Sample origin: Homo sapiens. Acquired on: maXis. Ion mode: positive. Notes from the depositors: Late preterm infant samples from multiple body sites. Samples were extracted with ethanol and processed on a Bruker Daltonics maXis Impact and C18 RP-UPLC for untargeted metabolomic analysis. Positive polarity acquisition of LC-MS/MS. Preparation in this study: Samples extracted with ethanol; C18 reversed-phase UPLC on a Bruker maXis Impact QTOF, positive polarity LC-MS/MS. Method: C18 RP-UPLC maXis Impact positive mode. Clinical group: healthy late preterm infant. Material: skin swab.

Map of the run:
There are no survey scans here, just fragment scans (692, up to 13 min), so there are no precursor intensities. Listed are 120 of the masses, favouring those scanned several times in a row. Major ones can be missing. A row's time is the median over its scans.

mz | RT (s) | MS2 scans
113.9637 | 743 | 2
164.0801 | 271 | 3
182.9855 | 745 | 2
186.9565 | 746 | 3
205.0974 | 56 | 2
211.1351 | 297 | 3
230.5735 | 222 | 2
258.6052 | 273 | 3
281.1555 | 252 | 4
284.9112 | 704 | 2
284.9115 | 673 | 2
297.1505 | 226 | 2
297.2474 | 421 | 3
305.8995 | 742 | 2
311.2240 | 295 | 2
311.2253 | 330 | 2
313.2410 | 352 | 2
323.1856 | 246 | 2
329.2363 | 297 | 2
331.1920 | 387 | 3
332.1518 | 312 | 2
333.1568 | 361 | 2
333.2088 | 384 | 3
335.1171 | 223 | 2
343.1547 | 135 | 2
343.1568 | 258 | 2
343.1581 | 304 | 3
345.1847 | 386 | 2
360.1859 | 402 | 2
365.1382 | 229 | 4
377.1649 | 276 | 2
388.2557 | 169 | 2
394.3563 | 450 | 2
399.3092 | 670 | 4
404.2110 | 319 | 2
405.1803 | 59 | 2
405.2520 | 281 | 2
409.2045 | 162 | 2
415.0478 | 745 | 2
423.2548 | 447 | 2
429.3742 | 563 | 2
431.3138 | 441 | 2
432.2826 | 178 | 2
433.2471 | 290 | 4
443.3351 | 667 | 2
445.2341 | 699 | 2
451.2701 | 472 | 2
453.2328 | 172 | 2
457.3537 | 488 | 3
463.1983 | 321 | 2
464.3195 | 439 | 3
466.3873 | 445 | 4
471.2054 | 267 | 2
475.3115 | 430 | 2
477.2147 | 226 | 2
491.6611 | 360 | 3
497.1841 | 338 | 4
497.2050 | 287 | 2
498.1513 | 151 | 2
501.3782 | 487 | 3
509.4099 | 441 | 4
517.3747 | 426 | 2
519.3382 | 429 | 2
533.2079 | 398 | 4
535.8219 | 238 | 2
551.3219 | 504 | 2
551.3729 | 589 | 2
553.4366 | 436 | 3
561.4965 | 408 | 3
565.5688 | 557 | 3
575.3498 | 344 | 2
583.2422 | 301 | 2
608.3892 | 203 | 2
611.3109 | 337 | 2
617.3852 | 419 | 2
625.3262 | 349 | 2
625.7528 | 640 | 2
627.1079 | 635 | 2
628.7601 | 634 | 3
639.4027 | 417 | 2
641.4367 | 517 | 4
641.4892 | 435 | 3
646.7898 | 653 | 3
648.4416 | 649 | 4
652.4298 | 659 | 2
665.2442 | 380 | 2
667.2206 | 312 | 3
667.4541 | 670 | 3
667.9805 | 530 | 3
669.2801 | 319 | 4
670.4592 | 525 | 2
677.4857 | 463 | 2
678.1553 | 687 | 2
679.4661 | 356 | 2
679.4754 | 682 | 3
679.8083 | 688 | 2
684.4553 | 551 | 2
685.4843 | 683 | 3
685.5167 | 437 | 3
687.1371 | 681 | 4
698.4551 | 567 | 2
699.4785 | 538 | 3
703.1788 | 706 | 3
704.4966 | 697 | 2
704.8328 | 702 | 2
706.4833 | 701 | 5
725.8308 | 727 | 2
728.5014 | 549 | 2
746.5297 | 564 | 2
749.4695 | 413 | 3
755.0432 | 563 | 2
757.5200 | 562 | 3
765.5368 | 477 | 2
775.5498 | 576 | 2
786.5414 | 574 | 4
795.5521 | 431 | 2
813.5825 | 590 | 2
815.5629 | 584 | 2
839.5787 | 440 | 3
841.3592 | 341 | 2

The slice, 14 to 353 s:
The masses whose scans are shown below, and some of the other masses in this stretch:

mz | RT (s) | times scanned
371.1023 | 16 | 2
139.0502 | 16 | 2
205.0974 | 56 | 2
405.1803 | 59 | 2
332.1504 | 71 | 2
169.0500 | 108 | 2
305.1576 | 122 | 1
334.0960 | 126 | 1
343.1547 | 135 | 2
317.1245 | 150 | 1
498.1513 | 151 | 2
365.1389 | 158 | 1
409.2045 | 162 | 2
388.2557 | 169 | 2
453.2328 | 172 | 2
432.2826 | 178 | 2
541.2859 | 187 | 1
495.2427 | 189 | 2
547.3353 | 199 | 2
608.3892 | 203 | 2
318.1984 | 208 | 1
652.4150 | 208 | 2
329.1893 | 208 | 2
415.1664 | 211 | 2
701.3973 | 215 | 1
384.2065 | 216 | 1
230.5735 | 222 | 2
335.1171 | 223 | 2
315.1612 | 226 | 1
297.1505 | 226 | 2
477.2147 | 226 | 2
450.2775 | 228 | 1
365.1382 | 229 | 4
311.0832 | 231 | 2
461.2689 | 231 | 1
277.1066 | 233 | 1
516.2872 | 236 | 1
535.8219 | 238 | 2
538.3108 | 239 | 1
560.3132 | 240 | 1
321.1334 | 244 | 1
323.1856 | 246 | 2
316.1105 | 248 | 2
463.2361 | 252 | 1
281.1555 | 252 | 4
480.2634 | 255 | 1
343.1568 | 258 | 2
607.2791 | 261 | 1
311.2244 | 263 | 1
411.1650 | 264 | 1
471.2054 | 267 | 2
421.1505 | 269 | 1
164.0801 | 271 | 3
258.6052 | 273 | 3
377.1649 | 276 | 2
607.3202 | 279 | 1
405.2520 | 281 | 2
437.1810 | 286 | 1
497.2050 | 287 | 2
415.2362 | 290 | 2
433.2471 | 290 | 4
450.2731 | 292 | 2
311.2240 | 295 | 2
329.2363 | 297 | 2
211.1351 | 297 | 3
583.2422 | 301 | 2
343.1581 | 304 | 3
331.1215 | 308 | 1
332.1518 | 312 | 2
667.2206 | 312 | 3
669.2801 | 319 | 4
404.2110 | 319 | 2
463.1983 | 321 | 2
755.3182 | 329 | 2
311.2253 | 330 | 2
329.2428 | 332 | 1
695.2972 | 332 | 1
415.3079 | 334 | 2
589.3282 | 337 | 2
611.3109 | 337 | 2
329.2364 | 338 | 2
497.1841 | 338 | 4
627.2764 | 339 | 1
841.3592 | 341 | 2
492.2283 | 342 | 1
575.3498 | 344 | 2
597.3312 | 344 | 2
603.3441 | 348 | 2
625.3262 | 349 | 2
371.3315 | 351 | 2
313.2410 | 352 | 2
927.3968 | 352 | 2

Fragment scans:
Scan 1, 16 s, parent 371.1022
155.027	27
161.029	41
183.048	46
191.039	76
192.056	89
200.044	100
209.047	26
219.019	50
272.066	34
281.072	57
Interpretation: Precursor loses C6H10O5 to 209.047, C6H12O6 to 191.039. Formula: undetermined. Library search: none.

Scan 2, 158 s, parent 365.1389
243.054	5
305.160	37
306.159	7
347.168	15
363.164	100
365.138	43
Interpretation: Best ion formula, uncertain: C20H22NaO5+. This ion alone may not settle the call. Some main peaks are unassigned, so the spectrum may be mixed.

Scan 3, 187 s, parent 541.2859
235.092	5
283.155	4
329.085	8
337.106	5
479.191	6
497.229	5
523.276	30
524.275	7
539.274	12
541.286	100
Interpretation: Precursor loses H2O to 523.276. Tentative formulas, best first: C28H42N2NaO7+ 0.65; C25H41N4O9+ 0.27. Top candidate: [M+Na]+ of C28H42N2O7. Under C28H42N2NaO7+: fragments: 523.276 C28H40N2NaO6+, 497.229 C25H34N2NaO7+. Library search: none.

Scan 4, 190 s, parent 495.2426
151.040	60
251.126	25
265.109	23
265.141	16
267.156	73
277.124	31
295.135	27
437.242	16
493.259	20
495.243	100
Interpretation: Best ion formula, uncertain: C20H40NaO12+. A better scan would help confirm this. (p = 0.74).
Fragment ions: m/z 151.040 C8H7O3+; m/z 265.109 C14H17O5+; m/z 267.156 C13H24NaO4+; m/z 277.124 C10H22NaO7+; m/z 437.242 C20H37O10+; m/z 495.243 precursor

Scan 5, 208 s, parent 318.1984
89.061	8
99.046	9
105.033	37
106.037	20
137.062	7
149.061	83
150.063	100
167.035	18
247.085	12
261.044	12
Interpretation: Fragments with one fitting formula: 99.046 C5H7O2+, 89.061 C4H9O2+. Formula: undetermined. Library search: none.

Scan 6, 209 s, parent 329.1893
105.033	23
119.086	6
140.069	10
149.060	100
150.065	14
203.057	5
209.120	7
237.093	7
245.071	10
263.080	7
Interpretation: Best ion formula, uncertain: C19H25N2O3+. (p = 0.70).
Fragment ions: m/z 105.033 C7H5O+; m/z 119.086 C9H11+; m/z 140.069 C7H10NO2+; m/z 149.060 C9H9O2+; m/z 237.093 C16H13O2+

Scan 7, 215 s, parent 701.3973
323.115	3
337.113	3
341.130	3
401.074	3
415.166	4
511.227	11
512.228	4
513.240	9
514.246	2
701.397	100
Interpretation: Best ion formula, uncertain: C30H62NaO16+. This ion alone may not settle the call.

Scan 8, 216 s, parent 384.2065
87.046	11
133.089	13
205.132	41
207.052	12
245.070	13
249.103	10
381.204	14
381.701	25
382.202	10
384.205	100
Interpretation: Fragments with one fitting formula: 87.046 C4H7O2+. Formula: undetermined. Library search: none.

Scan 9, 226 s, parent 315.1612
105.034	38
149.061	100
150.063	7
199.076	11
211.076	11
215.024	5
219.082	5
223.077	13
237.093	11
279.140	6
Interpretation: C19H23O4+; most likely C19H22O4 as [M+H]+. No structure assigned. A better scan would help confirm this. (p = 0.75).
Fragment ions: m/z 105.034 C7H5O+; m/z 149.061 C9H9O2+; m/z 199.076 C13H11O2+; m/z 211.076 C14H11O2+; m/z 219.082 C16H11O+; m/z 237.093 C16H13O2+; m/z 279.140 C19H19O2+
Chance of each structure for C19H22O4 [M+H]+: Oc1ccc2cc1-c1cc(ccc1O)CCC(O)CC(O)CC2 (0.28); something else (0.72)

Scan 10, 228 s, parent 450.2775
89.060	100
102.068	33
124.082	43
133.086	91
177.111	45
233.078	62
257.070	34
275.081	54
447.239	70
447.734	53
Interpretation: Fragments with one fitting formula: 89.060 C4H9O2+. Formula: undetermined. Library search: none.

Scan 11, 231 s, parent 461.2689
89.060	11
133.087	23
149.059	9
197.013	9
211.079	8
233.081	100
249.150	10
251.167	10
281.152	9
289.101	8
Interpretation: Fragments with one fitting formula: 89.060 C4H9O2+. Formula: undetermined. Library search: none.

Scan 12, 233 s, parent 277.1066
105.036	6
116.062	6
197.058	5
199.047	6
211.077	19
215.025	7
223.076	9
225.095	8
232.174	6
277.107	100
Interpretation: Best ion formula, uncertain: C13H18NaO5+. A better scan would help confirm this.

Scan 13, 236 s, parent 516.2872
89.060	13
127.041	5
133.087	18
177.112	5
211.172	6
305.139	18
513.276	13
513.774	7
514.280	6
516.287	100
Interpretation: Fragments with one fitting formula: 89.060 C4H9O2+. Formula: undetermined. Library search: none.

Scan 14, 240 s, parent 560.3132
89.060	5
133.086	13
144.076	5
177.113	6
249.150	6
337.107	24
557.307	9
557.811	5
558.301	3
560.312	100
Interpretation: Fragments with one fitting formula: 89.060 C4H9O2+. Formula: undetermined. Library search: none.

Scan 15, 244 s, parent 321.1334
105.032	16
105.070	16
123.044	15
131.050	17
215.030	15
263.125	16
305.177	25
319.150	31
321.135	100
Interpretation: Best ion formula, uncertain: C17H21O6+. A better scan would help confirm this.

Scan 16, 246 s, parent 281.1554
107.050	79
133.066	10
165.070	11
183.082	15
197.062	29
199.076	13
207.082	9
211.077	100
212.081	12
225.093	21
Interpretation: C19H21O2+; most likely C19H20O2 as [M+H]+. No structure assigned. (p = 0.76).
Fragment ions: m/z 107.050 C7H7O+; m/z 133.066 C9H9O+; m/z 165.070 C13H9+; m/z 183.082 C13H11O+; m/z 197.062 C13H9O2+; m/z 199.076 C13H11O2+; m/z 207.082 C15H11O+; m/z 211.077 C14H11O2+; m/z 225.093 C15H13O2+

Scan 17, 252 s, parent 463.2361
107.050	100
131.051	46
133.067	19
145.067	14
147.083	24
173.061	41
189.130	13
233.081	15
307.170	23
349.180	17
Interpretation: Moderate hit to 2-[1,7-bis(4-hydroxyphenyl)heptan-3-yloxy]-6-(hydroxymethyl)oxane-3,4,5-triol, OCC1OC(OC(CCCCc2ccc(O)cc2)CCc2ccc(O)cc2)C(O)C(O)C1O; C25H34O8 as [M+H]+. The formula is firmer than the structure. Compound class: Phenylpropanoids and polyketides / Diarylheptanoids.
Fragment ions: m/z 107.050 C7H7O+; m/z 131.051 C9H7O+; m/z 133.067 C9H9O+; m/z 173.061 C11H9O2+; m/z 189.130 C13H17O+; m/z 233.081 C13H13O4+; m/z 349.180 C23H25O3+

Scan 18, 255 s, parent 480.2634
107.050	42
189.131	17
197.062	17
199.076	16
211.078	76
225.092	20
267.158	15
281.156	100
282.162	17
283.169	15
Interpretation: Comes out with scan 17, and together they fit one molecule, C25H34O8, as [M+H]+ there and [M+NH4]+ here. The ion is then C25H38NO8+.
Fragment ions: m/z 107.050 C7H7O+; m/z 197.062 C13H9O2+; m/z 199.076 C13H11O2+; m/z 211.078 C14H11O2+; m/z 225.092 C15H13O2+; m/z 267.158 C15H23O4+; m/z 283.169 C19H23O2+

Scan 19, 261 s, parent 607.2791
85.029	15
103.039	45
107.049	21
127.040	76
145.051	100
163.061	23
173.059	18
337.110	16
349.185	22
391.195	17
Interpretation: C31H43O12+; most likely C31H42O12 as [M+H]+. No structure assigned. (p = 0.89).
Fragment ions: m/z 85.029 C4H5O2+; m/z 103.039 C4H7O3+; m/z 107.049 C7H7O+; m/z 127.040 C6H7O3+; m/z 145.051 C6H9O4+; m/z 163.061 C6H11O5+; m/z 173.059 C11H9O2+; m/z 337.110 C13H21O10+; m/z 349.185 C16H29O8+; m/z 391.195 C18H31O9+
Chance of each structure for C31H42O12 [M+H]+: CC(O)(CC(=O)O)CC(=O)OCC1OC(OC(CCCCc2ccc(O)cc2)CCc2ccc(O)cc2)C(O)C(O)C1O (in silico) (0.13); something else (0.87)

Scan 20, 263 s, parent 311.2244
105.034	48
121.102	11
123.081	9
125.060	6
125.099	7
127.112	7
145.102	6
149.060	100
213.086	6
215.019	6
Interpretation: Best ion formula, uncertain: C18H31O4+. (p = 0.72).
Fragment ions: m/z 105.034 C7H5O+; m/z 121.102 C9H13+; m/z 123.081 C8H11O+; m/z 125.060 C7H9O2+; m/z 127.112 C8H15O+; m/z 145.102 C11H13+; m/z 149.060 C9H9O2+

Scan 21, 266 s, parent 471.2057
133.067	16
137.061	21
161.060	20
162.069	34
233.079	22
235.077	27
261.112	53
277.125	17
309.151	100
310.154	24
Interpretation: Best ion formula, uncertain: C26H31O8+. A better scan would help confirm this. (p = 0.72).
Fragment ions: m/z 133.067 C9H9O+; m/z 137.061 C8H9O2+; m/z 161.060 C10H9O2+; m/z 233.079 C13H13O4+; m/z 235.077 C16H11O2+; m/z 261.112 C15H17O4+; m/z 277.125 C19H17O2+; m/z 309.151 C20H21O3+

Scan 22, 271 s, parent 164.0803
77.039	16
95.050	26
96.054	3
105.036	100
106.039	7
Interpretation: Best ion formula, uncertain: C10H11O2+. The selected precursor is its M+1 isotope peak.

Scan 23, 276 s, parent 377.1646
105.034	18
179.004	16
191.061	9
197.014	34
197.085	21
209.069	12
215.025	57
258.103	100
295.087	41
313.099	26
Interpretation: Tentative formulas, best first: C18H25N4O3S+ 0.16. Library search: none.

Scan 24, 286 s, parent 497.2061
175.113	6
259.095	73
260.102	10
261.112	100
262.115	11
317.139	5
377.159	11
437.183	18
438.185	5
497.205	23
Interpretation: C22H34NaO11+; most likely C22H34O11 as [M+Na]+. No structure assigned. A better scan would help confirm this. (p = 0.80).
Fragment ions: m/z 175.113 C12H15O+; m/z 317.139 C16H22NaO5+; m/z 497.205 precursor

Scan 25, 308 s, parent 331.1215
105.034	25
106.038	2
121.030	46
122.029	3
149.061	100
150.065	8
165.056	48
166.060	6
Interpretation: C18H19O6+; most likely C18H18O6 as [M+H]+. No structure assigned. (p = 0.85). Likely class: Benzene and substituted derivatives. A better scan would help confirm this.
Fragment ions: m/z 105.034 C7H5O+; m/z 121.030 C7H5O2+; m/z 149.061 C9H9O2+; m/z 165.056 C9H9O3+
Chance of each structure for C18H18O6 [M+H]+: O=C(OCCOCCOC(=O)c1ccc(O)cc1)c1ccccc1 (in silico) (0.14); O=C(OCCOCCOC(=O)c1ccccc1O)c1ccccc1 (in silico) (0.05); something else (0.81)

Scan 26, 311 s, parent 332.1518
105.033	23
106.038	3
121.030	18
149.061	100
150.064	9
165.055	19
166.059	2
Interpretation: [M+NH4]+ of C18H18O5, probably Diethylene glycol dibenzoate, O=C(OCCOCCOC(=O)c1ccccc1)c1ccccc1. (p = 0.84). Likely class: Benzene and substituted derivatives. A better scan would help confirm this.
Fragment ions: m/z 105.033 C7H5O+ benzoyl; m/z 121.030 C7H5O2+ (*OC(=O)c1ccccc1); m/z 149.061 C9H9O2+ (*CCOC(=O)c1ccccc1); m/z 165.055 C9H9O3+ (*OCCOC(=O)c1ccccc1)
Chance of each structure for C18H18O5 [M+NH4]+: Diethylene glycol dibenzoate, O=C(OCCOCCOC(=O)c1ccccc1)c1ccccc1 (0.84); something else (0.16)

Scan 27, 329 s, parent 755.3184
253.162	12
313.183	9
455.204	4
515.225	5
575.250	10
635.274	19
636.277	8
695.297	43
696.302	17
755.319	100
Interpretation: Best ion formula, uncertain: C34H52NaO17+. (p = 0.67).
Fragment ions: m/z 253.162 C18H21O+; m/z 455.204 C24H32NaO7+; m/z 515.225 C26H36NaO9+; m/z 575.250 C28H40NaO11+; m/z 755.319 precursor

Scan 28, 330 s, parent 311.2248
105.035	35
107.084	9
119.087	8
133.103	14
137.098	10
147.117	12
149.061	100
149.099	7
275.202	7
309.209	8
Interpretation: Composition C18H31O4+; not identified further. A better scan would help confirm this. (p = 0.95).
Fragment ions: m/z 105.035 C7H5O+; m/z 119.087 C9H11+; m/z 133.103 C10H13+; m/z 147.117 C11H15+; m/z 149.061 C9H9O2+; m/z 275.202 C18H27O2+
Chance of each structure for C18H30O4 [M+H]+: Sterebin A, CC(=O)C=CC1C(C)(O)C(O)C(O)C2C(C)(C)CCCC21C (0.22); something else (0.78)

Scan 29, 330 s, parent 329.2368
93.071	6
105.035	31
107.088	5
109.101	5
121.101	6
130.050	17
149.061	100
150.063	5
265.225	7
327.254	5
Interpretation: Best ion formula, uncertain: C18H33O5+. This ion alone may not settle the call. (p = 0.87).
Fragment ions: m/z 93.071 C7H9+; m/z 105.035 C7H5O+; m/z 109.101 C8H13+; m/z 121.101 C9H13+; m/z 149.061 C9H9O2+

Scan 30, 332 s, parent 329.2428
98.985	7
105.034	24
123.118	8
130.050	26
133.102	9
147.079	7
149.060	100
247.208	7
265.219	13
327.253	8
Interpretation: Likely 5-amino-2-(dodecanoylamino)-5-oxopentanoic acid, CCCCCCCCCCCC(=O)NC(CCC(N)=O)C(=O)O or a close isomer (C17H32N2O4, [M+H]+). (p = 0.88). Likely class: Carboxylic acids and derivatives. A better scan would help confirm this.
Fragment ions: m/z 105.034 C7H5O+; m/z 123.118 C9H15+; m/z 130.050 C5H8NO3+; m/z 133.102 C10H13+; m/z 147.079 C10H11O+; m/z 149.060 C9H9O2+
Chance of each structure for C17H32N2O4 [M+H]+: 5-amino-2-(dodecanoylamino)-5-oxopentanoic acid, CCCCCCCCCCCC(=O)NC(CCC(N)=O)C(=O)O (0.47); something else (0.53)

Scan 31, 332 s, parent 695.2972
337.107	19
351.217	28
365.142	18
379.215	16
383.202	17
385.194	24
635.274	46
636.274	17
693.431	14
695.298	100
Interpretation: Best ion formula, uncertain: C32H48NaO15+. A better scan would help confirm this. (p = 0.73).
Fragment ions: m/z 379.215 C21H31O6+; m/z 383.202 C18H32NaO7+; m/z 695.298 precursor

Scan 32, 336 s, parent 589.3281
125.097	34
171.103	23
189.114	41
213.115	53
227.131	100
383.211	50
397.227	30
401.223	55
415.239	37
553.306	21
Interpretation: Precursor loses 2 H2O to 553.306. Tentative formulas, best first: C35H45N2O6+ 0.20. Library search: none.

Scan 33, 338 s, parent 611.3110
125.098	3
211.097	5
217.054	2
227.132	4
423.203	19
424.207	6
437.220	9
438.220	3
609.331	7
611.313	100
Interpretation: Best ion formula, uncertain: C29H48NaO12+.
Fragment ions: m/z 125.098 C8H13O+; m/z 211.097 C11H15O4+; m/z 217.054 C5H13O9+

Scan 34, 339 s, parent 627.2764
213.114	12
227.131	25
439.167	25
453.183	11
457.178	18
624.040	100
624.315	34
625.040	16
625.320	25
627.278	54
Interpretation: Best ion formula, uncertain: C29H48KO12+. This ion alone may not settle the call. Some main peaks are unassigned, so the spectrum may be mixed.

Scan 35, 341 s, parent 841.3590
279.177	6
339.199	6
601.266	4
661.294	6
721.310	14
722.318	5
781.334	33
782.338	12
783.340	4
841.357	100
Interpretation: Precursor loses C2H4O2 to 781.334, C6H12O6 to 661.294. Formula: undetermined. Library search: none.

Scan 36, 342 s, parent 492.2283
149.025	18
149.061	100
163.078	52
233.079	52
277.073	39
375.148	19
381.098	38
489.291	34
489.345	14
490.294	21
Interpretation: C25H34NO9+; most likely C25H30O9 as [M+NH4]+. No structure assigned. This ion alone may not settle the call. (p = 0.77).
Fragment ions: m/z 149.025 C8H5O3+; m/z 149.061 C9H9O2+; m/z 233.079 C13H13O4+; m/z 277.073 C14H13O6+

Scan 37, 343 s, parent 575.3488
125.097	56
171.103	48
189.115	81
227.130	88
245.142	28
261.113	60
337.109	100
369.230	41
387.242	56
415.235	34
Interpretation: Best ion formula, uncertain: C29H51O11+. A better scan would help confirm this. (p = 0.68).
Fragment ions: m/z 125.097 C8H13O+; m/z 171.103 C9H15O3+; m/z 227.130 C12H19O4+; m/z 245.142 C12H21O5+; m/z 261.113 C15H17O4+; m/z 369.230 C20H33O6+; m/z 387.242 C20H35O7+; m/z 415.235 C21H35O8+

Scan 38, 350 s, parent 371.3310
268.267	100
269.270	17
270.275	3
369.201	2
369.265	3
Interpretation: Best ion formula, uncertain: C21H43N2O3+. (p = 0.77).
Fragment ions: m/z 268.267 C17H34NO+

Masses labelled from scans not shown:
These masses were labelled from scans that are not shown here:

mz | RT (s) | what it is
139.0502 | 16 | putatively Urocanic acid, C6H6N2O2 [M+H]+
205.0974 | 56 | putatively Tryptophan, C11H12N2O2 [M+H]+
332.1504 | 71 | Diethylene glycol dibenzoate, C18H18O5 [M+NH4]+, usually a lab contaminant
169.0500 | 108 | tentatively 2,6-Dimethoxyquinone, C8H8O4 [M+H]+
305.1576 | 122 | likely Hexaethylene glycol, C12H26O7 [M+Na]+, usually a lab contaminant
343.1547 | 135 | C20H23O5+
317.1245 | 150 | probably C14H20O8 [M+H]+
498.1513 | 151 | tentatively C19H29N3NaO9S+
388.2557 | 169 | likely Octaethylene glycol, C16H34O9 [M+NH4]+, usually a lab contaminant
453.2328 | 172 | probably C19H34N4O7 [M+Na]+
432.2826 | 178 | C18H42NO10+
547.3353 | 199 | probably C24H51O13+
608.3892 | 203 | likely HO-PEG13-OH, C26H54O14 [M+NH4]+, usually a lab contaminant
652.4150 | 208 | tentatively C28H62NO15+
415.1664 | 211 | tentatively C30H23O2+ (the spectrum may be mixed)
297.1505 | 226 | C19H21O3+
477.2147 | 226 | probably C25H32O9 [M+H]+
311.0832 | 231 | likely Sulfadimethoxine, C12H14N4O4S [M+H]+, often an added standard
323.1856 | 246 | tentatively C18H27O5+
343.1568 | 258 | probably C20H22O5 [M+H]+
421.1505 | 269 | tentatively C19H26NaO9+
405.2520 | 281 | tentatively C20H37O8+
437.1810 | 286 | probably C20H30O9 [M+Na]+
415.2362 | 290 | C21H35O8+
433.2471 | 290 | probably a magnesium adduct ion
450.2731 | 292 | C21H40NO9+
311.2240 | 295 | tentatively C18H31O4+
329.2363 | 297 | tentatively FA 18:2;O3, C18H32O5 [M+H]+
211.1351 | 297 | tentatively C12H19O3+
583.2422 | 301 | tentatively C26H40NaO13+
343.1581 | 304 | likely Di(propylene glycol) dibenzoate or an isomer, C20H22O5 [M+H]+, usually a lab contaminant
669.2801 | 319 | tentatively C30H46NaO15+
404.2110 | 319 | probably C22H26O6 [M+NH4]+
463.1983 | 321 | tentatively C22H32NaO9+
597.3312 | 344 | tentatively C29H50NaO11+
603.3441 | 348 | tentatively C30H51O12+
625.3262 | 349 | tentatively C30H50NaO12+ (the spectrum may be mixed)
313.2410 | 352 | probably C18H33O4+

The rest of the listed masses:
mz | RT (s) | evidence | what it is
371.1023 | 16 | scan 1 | not assigned
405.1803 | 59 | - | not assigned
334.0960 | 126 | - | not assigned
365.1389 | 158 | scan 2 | tentatively C20H22NaO5+ (the spectrum may be mixed)
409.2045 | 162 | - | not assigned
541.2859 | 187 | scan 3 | not assigned
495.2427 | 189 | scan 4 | tentatively C20H40NaO12+
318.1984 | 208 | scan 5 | not assigned
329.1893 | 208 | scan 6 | tentatively C19H25N2O3+
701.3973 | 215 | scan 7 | tentatively C30H62NaO16+
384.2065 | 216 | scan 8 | not assigned
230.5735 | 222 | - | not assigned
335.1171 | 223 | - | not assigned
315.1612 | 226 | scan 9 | probably C19H22O4 [M+H]+
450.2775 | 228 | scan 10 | not assigned
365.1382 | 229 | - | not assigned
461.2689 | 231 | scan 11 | not assigned
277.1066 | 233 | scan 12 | tentatively C13H18NaO5+
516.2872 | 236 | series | likely a PEG-type polymer or detergent, in a series with steps of C2H4O
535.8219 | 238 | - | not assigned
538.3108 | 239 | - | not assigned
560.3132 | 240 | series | likely a PEG-type polymer or detergent, in a series with steps of C2H4O
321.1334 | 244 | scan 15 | tentatively C17H21O6+
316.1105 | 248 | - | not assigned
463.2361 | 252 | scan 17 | tentatively 2-[1,7-bis(4-hydroxyphenyl)heptan-3-yloxy]-6-(hydroxymethyl)oxane-3,4,5-triol or an isomer, C25H34O8 [M+H]+
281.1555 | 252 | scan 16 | probably C19H20O2 [M+H]+
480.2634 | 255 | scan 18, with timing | probably [M+NH4]+ of the molecule that gives 463.2361 (C25H34O8)
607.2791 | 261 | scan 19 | probably C31H42O12 [M+H]+
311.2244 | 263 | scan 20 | tentatively C18H31O4+
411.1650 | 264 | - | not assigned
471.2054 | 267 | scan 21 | tentatively C26H31O8+
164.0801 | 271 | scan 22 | perhaps an isotope peak of C10H11O2+
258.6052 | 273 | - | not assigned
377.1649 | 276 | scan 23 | not assigned
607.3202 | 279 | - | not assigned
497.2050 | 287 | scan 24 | probably C22H34O11 [M+Na]+
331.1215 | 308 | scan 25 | probably C18H18O6 [M+H]+
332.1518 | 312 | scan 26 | likely Diethylene glycol dibenzoate, C18H18O5 [M+NH4]+, usually a lab contaminant
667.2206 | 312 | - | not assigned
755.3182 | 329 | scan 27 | tentatively C34H52NaO17+
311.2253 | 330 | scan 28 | probably C18H31O4+
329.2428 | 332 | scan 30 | likely 5-amino-2-(dodecanoylamino)-5-oxopentanoic acid or an isomer, C17H32N2O4 [M+H]+
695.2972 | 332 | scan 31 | tentatively C32H48NaO15+
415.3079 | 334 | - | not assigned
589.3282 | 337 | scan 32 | not assigned
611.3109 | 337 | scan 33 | tentatively C29H48NaO12+
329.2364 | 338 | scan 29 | tentatively C18H33O5+
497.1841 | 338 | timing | probably [M+Na]+ of the molecule that gives 492.2283 (C25H30O9)
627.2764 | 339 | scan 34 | tentatively C29H48KO12+ (the spectrum may be mixed)
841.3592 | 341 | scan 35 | not assigned
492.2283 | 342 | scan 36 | probably C25H30O9 [M+NH4]+
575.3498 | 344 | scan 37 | tentatively C29H51O11+
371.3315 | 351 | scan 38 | tentatively C21H43N2O3+
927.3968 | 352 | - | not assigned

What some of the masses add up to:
- At 252 s, 2 masses probably come from one molecule, tentatively 2-[1,7-bis(4-hydroxyphenyl)heptan-3-yloxy]-6-(hydroxymethyl)oxane-3,4,5-triol or an isomer (C25H34O8): 463.2361 [M+H]+ and 480.2634 [M+NH4]+.
- At 342 s, 2 masses probably come from one molecule, C25H30O9: 492.2283 [M+NH4]+ and 497.1841 [M+Na]+.